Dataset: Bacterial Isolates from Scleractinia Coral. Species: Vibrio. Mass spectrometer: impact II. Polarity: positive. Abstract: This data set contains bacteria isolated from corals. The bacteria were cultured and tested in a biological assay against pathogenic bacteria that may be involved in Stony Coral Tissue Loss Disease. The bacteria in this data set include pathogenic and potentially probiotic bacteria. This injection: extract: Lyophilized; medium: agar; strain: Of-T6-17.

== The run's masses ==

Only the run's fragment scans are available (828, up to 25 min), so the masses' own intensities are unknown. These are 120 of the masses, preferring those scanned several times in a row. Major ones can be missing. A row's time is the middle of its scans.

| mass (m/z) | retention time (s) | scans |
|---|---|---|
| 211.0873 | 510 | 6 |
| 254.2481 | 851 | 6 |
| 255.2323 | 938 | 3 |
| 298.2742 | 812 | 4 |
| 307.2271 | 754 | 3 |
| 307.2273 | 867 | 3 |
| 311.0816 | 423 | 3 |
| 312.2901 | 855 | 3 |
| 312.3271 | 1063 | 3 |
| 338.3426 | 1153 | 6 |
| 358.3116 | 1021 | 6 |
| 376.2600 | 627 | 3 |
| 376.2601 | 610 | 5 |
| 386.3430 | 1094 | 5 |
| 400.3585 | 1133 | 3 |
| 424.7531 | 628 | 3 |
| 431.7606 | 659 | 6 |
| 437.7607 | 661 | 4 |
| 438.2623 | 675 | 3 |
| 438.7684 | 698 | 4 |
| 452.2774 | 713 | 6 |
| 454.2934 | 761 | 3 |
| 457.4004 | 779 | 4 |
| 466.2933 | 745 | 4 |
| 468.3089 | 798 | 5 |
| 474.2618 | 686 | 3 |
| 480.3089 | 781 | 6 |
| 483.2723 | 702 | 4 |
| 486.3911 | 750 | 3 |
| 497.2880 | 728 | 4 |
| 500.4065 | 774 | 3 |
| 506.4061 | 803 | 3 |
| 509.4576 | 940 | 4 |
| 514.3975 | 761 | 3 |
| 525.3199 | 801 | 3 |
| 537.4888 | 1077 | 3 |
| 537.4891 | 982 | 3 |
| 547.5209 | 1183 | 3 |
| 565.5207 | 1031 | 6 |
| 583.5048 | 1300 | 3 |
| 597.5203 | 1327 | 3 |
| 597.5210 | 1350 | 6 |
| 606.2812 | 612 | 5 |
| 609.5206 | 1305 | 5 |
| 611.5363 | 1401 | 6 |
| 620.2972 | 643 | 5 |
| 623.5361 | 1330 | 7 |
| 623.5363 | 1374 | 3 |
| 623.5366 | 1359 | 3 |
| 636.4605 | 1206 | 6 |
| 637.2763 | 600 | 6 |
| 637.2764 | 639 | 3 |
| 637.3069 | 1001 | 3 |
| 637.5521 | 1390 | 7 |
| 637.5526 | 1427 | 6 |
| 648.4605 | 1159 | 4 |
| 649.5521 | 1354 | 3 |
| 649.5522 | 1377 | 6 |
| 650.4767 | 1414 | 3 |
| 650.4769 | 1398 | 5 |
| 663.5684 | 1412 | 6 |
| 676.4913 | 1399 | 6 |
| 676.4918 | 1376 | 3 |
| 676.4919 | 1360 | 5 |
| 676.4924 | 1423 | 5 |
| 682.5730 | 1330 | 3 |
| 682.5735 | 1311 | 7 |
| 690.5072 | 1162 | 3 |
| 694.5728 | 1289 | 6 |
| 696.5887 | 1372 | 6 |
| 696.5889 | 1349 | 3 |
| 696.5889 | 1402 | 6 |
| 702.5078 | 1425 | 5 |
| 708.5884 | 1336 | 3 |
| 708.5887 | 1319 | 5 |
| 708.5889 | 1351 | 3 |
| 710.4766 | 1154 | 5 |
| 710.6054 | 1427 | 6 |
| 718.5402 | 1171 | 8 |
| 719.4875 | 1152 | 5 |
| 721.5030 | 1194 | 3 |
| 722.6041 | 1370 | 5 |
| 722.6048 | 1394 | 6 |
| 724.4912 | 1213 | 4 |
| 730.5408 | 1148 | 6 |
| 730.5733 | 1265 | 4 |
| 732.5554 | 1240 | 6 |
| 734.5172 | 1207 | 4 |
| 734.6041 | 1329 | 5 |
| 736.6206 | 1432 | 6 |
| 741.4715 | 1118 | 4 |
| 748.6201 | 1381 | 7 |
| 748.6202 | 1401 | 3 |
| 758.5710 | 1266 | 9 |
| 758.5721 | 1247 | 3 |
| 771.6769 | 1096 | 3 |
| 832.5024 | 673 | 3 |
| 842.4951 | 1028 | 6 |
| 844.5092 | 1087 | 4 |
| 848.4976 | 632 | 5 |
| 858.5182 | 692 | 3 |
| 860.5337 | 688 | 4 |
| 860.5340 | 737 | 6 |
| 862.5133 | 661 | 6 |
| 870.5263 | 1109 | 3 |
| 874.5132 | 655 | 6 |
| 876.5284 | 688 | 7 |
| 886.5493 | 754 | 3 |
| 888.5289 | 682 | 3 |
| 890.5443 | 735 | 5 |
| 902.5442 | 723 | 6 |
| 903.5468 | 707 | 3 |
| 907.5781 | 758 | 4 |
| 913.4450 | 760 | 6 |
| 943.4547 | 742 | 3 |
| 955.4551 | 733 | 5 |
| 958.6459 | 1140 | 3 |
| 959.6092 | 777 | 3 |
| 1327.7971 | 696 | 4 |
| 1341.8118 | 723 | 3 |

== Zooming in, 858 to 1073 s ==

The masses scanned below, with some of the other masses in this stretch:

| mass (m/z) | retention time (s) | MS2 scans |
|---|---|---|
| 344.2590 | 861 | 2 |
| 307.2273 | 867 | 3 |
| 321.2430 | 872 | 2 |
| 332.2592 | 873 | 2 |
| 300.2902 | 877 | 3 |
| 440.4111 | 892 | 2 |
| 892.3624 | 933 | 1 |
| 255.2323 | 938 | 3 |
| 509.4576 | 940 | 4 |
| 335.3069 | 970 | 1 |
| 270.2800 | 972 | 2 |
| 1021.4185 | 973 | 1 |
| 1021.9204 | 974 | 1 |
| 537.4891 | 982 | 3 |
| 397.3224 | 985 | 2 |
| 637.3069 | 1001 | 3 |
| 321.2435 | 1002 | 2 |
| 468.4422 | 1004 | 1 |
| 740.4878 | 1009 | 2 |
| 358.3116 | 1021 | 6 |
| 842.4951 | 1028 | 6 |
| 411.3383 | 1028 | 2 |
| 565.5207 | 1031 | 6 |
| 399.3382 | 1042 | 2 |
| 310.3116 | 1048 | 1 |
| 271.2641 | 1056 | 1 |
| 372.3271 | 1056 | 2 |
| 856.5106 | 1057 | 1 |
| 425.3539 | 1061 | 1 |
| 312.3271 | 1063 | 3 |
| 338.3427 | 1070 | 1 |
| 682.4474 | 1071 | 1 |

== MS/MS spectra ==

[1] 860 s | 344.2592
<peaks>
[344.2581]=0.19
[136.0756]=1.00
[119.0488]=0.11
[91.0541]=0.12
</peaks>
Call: The ion is C22H34NO2+.
Fragment ions: 91.0541 C7H7+; 119.0488 C8H7O+; 136.0756 C8H10NO+; 344.2581 precursor

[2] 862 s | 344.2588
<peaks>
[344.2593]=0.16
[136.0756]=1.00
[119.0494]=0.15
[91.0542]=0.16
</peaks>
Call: The ion is C22H34NO2+.
Fragment ions: 91.0542 C7H7+; 119.0494 C8H7O+; 136.0756 C8H10NO+; 344.2593 precursor

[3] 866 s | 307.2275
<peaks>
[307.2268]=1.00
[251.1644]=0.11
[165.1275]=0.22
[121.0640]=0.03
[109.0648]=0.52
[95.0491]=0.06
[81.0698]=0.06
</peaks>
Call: The ion is C19H31O3+.
Fragment ions: 81.0698 C6H9+; 95.0491 C6H7O+; 109.0648 C7H9O+; 121.0640 C8H9O+; 165.1275 C11H17O+; 251.1644 C15H23O3+ loss of C4H8; 307.2268 precursor

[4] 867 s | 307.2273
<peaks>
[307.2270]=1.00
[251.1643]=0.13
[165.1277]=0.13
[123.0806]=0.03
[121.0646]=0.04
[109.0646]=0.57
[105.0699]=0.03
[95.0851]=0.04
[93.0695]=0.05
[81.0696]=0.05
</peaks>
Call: The ion is C19H31O3+.
Fragment ions: 81.0696 C6H9+; 93.0695 C7H9+; 95.0851 C7H11+; 105.0699 C8H9+; 109.0646 C7H9O+; 121.0646 C8H9O+; 123.0806 C8H11O+; 165.1277 C11H17O+; 251.1643 C15H23O3+ loss of C4H8; 307.2270 precursor

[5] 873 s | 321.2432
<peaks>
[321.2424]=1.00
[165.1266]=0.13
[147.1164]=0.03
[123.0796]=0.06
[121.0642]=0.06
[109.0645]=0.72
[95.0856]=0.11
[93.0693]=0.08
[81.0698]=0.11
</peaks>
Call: The ion is C20H33O3+.
Fragment ions: 81.0698 C6H9+; 93.0693 C7H9+; 95.0856 C7H11+; 109.0645 C7H9O+; 121.0642 C8H9O+; 123.0796 C8H11O+; 147.1164 C11H15+; 165.1266 C11H17O+; 321.2424 precursor

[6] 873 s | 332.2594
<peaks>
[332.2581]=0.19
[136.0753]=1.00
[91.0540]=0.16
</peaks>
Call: The ion is C21H34NO2+.
Possible structures for C21H35NO3 [M+H-H2O]+ (probability): CCCCCCCCCCCCC(=O)NCC(O)c1ccc(O)cc1 (in silico) 0.12; none of these 0.88
Fragment ions: 91.0540 C7H7+; 136.0753 C8H10NO+; 332.2581 precursor

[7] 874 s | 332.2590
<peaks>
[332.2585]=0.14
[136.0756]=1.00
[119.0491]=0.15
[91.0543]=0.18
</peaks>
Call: The ion is C21H34NO2+.
Possible structures for C21H35NO3 [M+H-H2O]+ (probability): CCCCCCCCCCCCC(=O)NCC(O)c1ccc(O)cc1 (in silico) 0.12; none of these 0.88
Fragment ions: 91.0543 C7H7+; 119.0491 C8H7O+; 136.0756 C8H10NO+; 332.2585 precursor

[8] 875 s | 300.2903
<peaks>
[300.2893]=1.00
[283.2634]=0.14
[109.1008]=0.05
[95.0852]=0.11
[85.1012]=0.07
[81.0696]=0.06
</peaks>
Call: The ion is C18H38NO2+.
Fragment ions: 81.0696 C6H9+; 85.1012 C6H13+; 95.0852 C7H11+; 109.1008 C8H13+; 283.2634 C18H35O2+ loss of NH3; 300.2893 precursor

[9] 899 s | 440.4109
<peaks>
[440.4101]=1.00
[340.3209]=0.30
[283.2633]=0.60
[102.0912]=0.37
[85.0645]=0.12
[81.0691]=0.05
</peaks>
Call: The ion is C27H54NO3+.
Fragment ions: 81.0691 C6H9+; 85.0645 C5H9O+; 102.0912 C5H12NO+; 283.2633 C18H35O2+; 340.3209 C21H42NO2+; 440.4101 precursor

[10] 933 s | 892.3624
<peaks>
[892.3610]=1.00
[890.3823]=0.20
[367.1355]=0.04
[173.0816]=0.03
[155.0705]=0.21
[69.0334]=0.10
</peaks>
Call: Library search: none. No confident formula. By mass alone: 155.0705 C8H11O3+, 69.0334 C4H5O+.

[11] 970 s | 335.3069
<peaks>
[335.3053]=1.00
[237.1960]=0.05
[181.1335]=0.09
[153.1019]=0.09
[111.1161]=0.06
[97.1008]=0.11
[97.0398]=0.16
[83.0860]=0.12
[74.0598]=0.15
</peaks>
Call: Ion formula probably C21H39N2O+.
Possible structures for C21H38N2O [M+H]+ (probability): 2-cyano-N-octadec-9-enylacetamide, CCCCCCCCC=CCCCCCCCCNC(=O)CC#N 0.43; N-(2-cyanoethyl)octadec-9-enamide, CCCCCCCCC=CCCCCCCCC(=O)NCCC#N 0.11; none of these 0.46
Fragment ions: 74.0598 C3H8NO+; 83.0860 C6H11+; 97.0398 C4H5N2O+; 97.1008 C7H13+; 111.1161 C8H15+; 153.1019 C8H13N2O+; 181.1335 C10H17N2O+; 237.1960 C14H25N2O+ loss of C7H14; 335.3053 precursor

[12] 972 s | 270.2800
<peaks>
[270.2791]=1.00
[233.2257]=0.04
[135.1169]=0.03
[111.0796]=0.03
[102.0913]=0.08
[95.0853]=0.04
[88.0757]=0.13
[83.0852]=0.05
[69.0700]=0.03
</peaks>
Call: Likely formula C17H35NO ([M+H]+, ion C17H36NO+).
Fragment ions: 69.0700 C5H9+; 83.0852 C6H11+; 88.0757 C4H10NO+; 95.0853 C7H11+; 102.0913 C5H12NO+; 111.0796 C7H11O+; 135.1169 C10H15+; 270.2791 precursor

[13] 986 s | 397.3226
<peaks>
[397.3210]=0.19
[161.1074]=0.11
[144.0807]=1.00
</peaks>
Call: Likely formula C26H40N2O ([M+H]+, ion C26H41N2O+).
Fragment ions: 144.0807 C10H10N+; 161.1074 C10H13N2+; 397.3210 precursor

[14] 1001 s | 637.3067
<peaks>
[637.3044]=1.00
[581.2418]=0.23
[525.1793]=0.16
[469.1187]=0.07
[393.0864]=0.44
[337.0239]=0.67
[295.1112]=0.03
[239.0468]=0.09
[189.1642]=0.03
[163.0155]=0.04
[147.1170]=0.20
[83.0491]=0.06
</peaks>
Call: [M+H]+ of C33H50O8P2; best candidate, uncertain: CC(C)(C)c1ccc(OP2(=O)OCC3(CO2)COP(=O)(Oc2ccc(C(C)(C)C)cc2C(C)(C)C)OC3)c(C(C)(C)C)c1.
Possible structures for C33H50O8P2 [M+H]+ (probability): CC(C)(C)c1ccc(OP2(=O)OCC3(CO2)COP(=O)(Oc2ccc(C(C)(C)C)cc2C(C)(C)C)OC3)c(C(C)(C)C)c1 0.64; none of these 0.36
Fragment ions: 83.0491 C5H7O+; 147.1170 C11H15+; 163.0155 C5H8O4P+; 189.1642 C14H21+; 239.0468 C11H12O4P+; 295.1112 C22H15O+; 337.0239 C11H15O8P2+; 393.0864 C15H23O8P2+; 469.1187 C21H27O8P2+; 525.1793 C25H35O8P2+; 581.2418 C29H43O8P2+ loss of C4H8; 637.3044 precursor

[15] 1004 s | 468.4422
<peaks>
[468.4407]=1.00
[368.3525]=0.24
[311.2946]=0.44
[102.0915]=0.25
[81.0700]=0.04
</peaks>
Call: Likely CCCCCCCCCCCCCCCCCC(=O)OCCN1C(C)(C)CC(O)CC1(C)C or a close isomer (C29H57NO3, [M+H]+).
Fragment ions: 81.0700 C6H9+; 102.0915 C5H12NO+; 311.2946 C20H39O2+; 368.3525 C23H46NO2+; 468.4407 precursor

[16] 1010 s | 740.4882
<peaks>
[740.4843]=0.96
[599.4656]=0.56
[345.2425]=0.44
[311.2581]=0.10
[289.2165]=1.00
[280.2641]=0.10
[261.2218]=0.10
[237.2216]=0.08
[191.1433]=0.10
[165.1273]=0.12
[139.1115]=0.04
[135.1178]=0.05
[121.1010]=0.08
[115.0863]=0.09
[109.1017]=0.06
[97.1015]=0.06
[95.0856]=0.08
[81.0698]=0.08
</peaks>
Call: Ion formula probably C40H71NO9P+.
Fragment ions: 81.0698 C6H9+; 95.0856 C7H11+; 97.1015 C7H13+; 109.1017 C8H13+; 121.1010 C9H13+; 139.1115 C9H15O+; 165.1273 C11H17O+; 191.1433 C13H19O+; 237.2216 C16H29O+; 261.2218 C18H29O+; 280.2641 C18H34NO+; 289.2165 C19H29O2+; 311.2581 C19H35O3+; 345.2425 C22H33O3+; 599.4656 C38H63O5+; 740.4843 precursor

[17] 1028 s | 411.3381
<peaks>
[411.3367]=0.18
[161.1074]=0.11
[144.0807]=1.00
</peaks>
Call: Likely formula C27H42N2O ([M+H]+, ion C27H43N2O+).
Fragment ions: 144.0807 C10H10N+; 161.1074 C10H13N2+; 411.3367 precursor

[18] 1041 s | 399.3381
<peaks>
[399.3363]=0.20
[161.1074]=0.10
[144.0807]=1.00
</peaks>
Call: Tentatively N-Palmitoyltryptamine, CCCCCCCCCCCCCCCC(=O)NCCc1c[nH]c2ccccc12 or a related isomer (C26H42N2O, [M+H]+). Likely class: Indoles and derivatives.
Fragment ions: 144.0807 C10H10N+; 161.1074 C10H13N2+; 399.3363 precursor

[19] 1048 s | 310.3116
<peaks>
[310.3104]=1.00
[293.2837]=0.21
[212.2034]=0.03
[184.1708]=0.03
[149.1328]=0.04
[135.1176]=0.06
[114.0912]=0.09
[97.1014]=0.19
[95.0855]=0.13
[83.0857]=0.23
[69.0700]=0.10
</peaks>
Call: Likely formula C20H39NO ([M+H]+, ion C20H40NO+).
Fragment ions: 69.0700 C5H9+; 83.0857 C6H11+; 95.0855 C7H11+; 97.1014 C7H13+; 114.0912 C6H12NO+; 135.1176 C10H15+; 149.1328 C11H17+; 293.2837 C20H37O+ loss of NH3; 310.3104 precursor

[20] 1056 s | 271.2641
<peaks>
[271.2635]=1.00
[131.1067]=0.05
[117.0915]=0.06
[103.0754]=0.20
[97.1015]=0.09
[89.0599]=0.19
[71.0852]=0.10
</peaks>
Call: Likely formula C17H34O2 ([M+H]+, ion C17H35O2+).
Possible structures for C17H34O2 [M+H]+ (probability): FA 17:0, CCCCCCCCCCCCCCCCC(=O)O 0.21; Ethyl pentadecanoate, CCCCCCCCCCCCCCC(=O)OCC 0.08; none of these 0.71
Fragment ions: 71.0852 C5H11+; 97.1015 C7H13+; 103.0754 C5H11O2+; 117.0915 C6H13O2+; 131.1067 C7H15O2+; 271.2635 precursor

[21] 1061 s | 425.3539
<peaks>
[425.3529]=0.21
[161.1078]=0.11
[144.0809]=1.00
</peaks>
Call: A weak lead: FA 18:1 amide of tryptamine, C28H44N2O, [M+H]+.
Fragment ions: 144.0809 C10H10N+; 161.1078 C10H13N2+; 425.3529 precursor

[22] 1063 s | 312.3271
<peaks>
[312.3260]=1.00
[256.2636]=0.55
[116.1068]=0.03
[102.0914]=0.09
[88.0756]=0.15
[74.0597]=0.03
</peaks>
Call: Likely formula C20H41NO ([M+H]+, ion C20H42NO+).
Possible structures for C20H41NO [M+H]+ (probability): Palmitamide, N-isobutyl-, CCCCCCCCCCCCCCCC(=O)NCC(C)C 0.09; N-butylhexadecanamide, CCCCCCCCCCCCCCCC(=O)NCCCC 0.08; none of these 0.83
Fragment ions: 74.0597 C3H8NO+; 88.0756 C4H10NO+; 102.0914 C5H12NO+; 116.1068 C6H14NO+; 256.2636 C16H34NO+ loss of C4H8; 312.3260 precursor

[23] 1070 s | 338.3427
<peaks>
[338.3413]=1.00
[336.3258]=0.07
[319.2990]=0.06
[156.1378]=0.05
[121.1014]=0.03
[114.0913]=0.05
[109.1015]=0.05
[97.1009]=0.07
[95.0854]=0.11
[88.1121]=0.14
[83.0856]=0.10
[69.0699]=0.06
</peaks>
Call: A weak lead: FA 18:1 amide of isobutylamine, C22H43NO, [M+H]+.
Fragment ions: 69.0699 C5H9+; 83.0856 C6H11+; 88.1121 C5H14N+; 95.0854 C7H11+; 97.1009 C7H13+; 109.1015 C8H13+; 114.0913 C6H12NO+; 121.1014 C9H13+; 156.1378 C9H18NO+; 338.3413 precursor

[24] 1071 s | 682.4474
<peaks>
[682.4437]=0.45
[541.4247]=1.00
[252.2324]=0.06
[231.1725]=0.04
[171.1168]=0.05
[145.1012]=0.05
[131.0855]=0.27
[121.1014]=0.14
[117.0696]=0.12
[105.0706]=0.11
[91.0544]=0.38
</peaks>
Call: Fragments are those of a phosphatidylethanolamine. Mass fits PE 32:5, C37H64NO8P, as [M+H]+.
Fragment ions: 91.0544 C7H7+; 105.0706 C8H9+; 117.0696 C9H9+; 121.1014 C9H13+; 131.0855 C10H11+; 145.1012 C11H13+; 171.1168 C13H15+; 252.2324 C16H30NO+; 541.4247 C35H57O4+; 682.4437 precursor

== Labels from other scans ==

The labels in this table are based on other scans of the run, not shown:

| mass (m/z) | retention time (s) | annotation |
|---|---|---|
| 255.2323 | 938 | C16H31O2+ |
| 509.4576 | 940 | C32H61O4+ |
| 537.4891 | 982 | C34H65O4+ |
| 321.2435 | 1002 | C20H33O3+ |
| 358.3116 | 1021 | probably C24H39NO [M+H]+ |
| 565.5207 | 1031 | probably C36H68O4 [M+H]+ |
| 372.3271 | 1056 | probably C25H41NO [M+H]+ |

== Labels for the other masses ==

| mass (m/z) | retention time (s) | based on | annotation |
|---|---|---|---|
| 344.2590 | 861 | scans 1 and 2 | C22H34NO2+ |
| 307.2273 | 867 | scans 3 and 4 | C19H31O3+ |
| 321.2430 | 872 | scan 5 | C20H33O3+ |
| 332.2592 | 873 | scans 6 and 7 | C21H34NO2+ |
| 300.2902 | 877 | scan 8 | C18H38NO2+ |
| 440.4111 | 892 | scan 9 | C27H54NO3+ |
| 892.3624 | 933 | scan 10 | unknown |
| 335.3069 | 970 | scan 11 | tentatively C21H39N2O+ |
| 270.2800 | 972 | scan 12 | probably C17H35NO [M+H]+ |
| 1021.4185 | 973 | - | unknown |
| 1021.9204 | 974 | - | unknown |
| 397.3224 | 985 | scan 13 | probably C26H40N2O [M+H]+ |
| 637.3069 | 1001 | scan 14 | tentatively CC(C)(C)c1ccc(OP2(=O)OCC3(CO2)COP(=O)(Oc2ccc(C(C)(C)C)cc2C(C)(C)C)OC3)c(C(C)(C)C)c1, C33H50O8P2 [M+H]+, usually a lab contaminant |
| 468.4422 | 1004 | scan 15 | likely CCCCCCCCCCCCCCCCCC(=O)OCCN1C(C)(C)CC(O)CC1(C)C or an isomer, C29H57NO3 [M+H]+, usually a lab contaminant |
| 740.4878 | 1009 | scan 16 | tentatively C40H71NO9P+ |
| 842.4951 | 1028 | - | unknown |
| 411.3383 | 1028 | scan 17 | probably C27H42N2O [M+H]+ |
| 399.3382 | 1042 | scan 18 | tentatively N-Palmitoyltryptamine or an isomer, C26H42N2O [M+H]+ |
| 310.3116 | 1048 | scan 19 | probably C20H39NO [M+H]+ |
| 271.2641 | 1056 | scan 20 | probably C17H34O2 [M+H]+ |
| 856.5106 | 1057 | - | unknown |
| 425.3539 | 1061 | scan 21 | tentatively FA 18:1 amide of tryptamine, C28H44N2O [M+H]+ |
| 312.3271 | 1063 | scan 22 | probably C20H41NO [M+H]+ |
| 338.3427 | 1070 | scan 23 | tentatively FA 18:1 amide of isobutylamine, C22H43NO [M+H]+ |
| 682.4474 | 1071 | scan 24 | PE 32:5, C37H64NO8P [M+H]+ |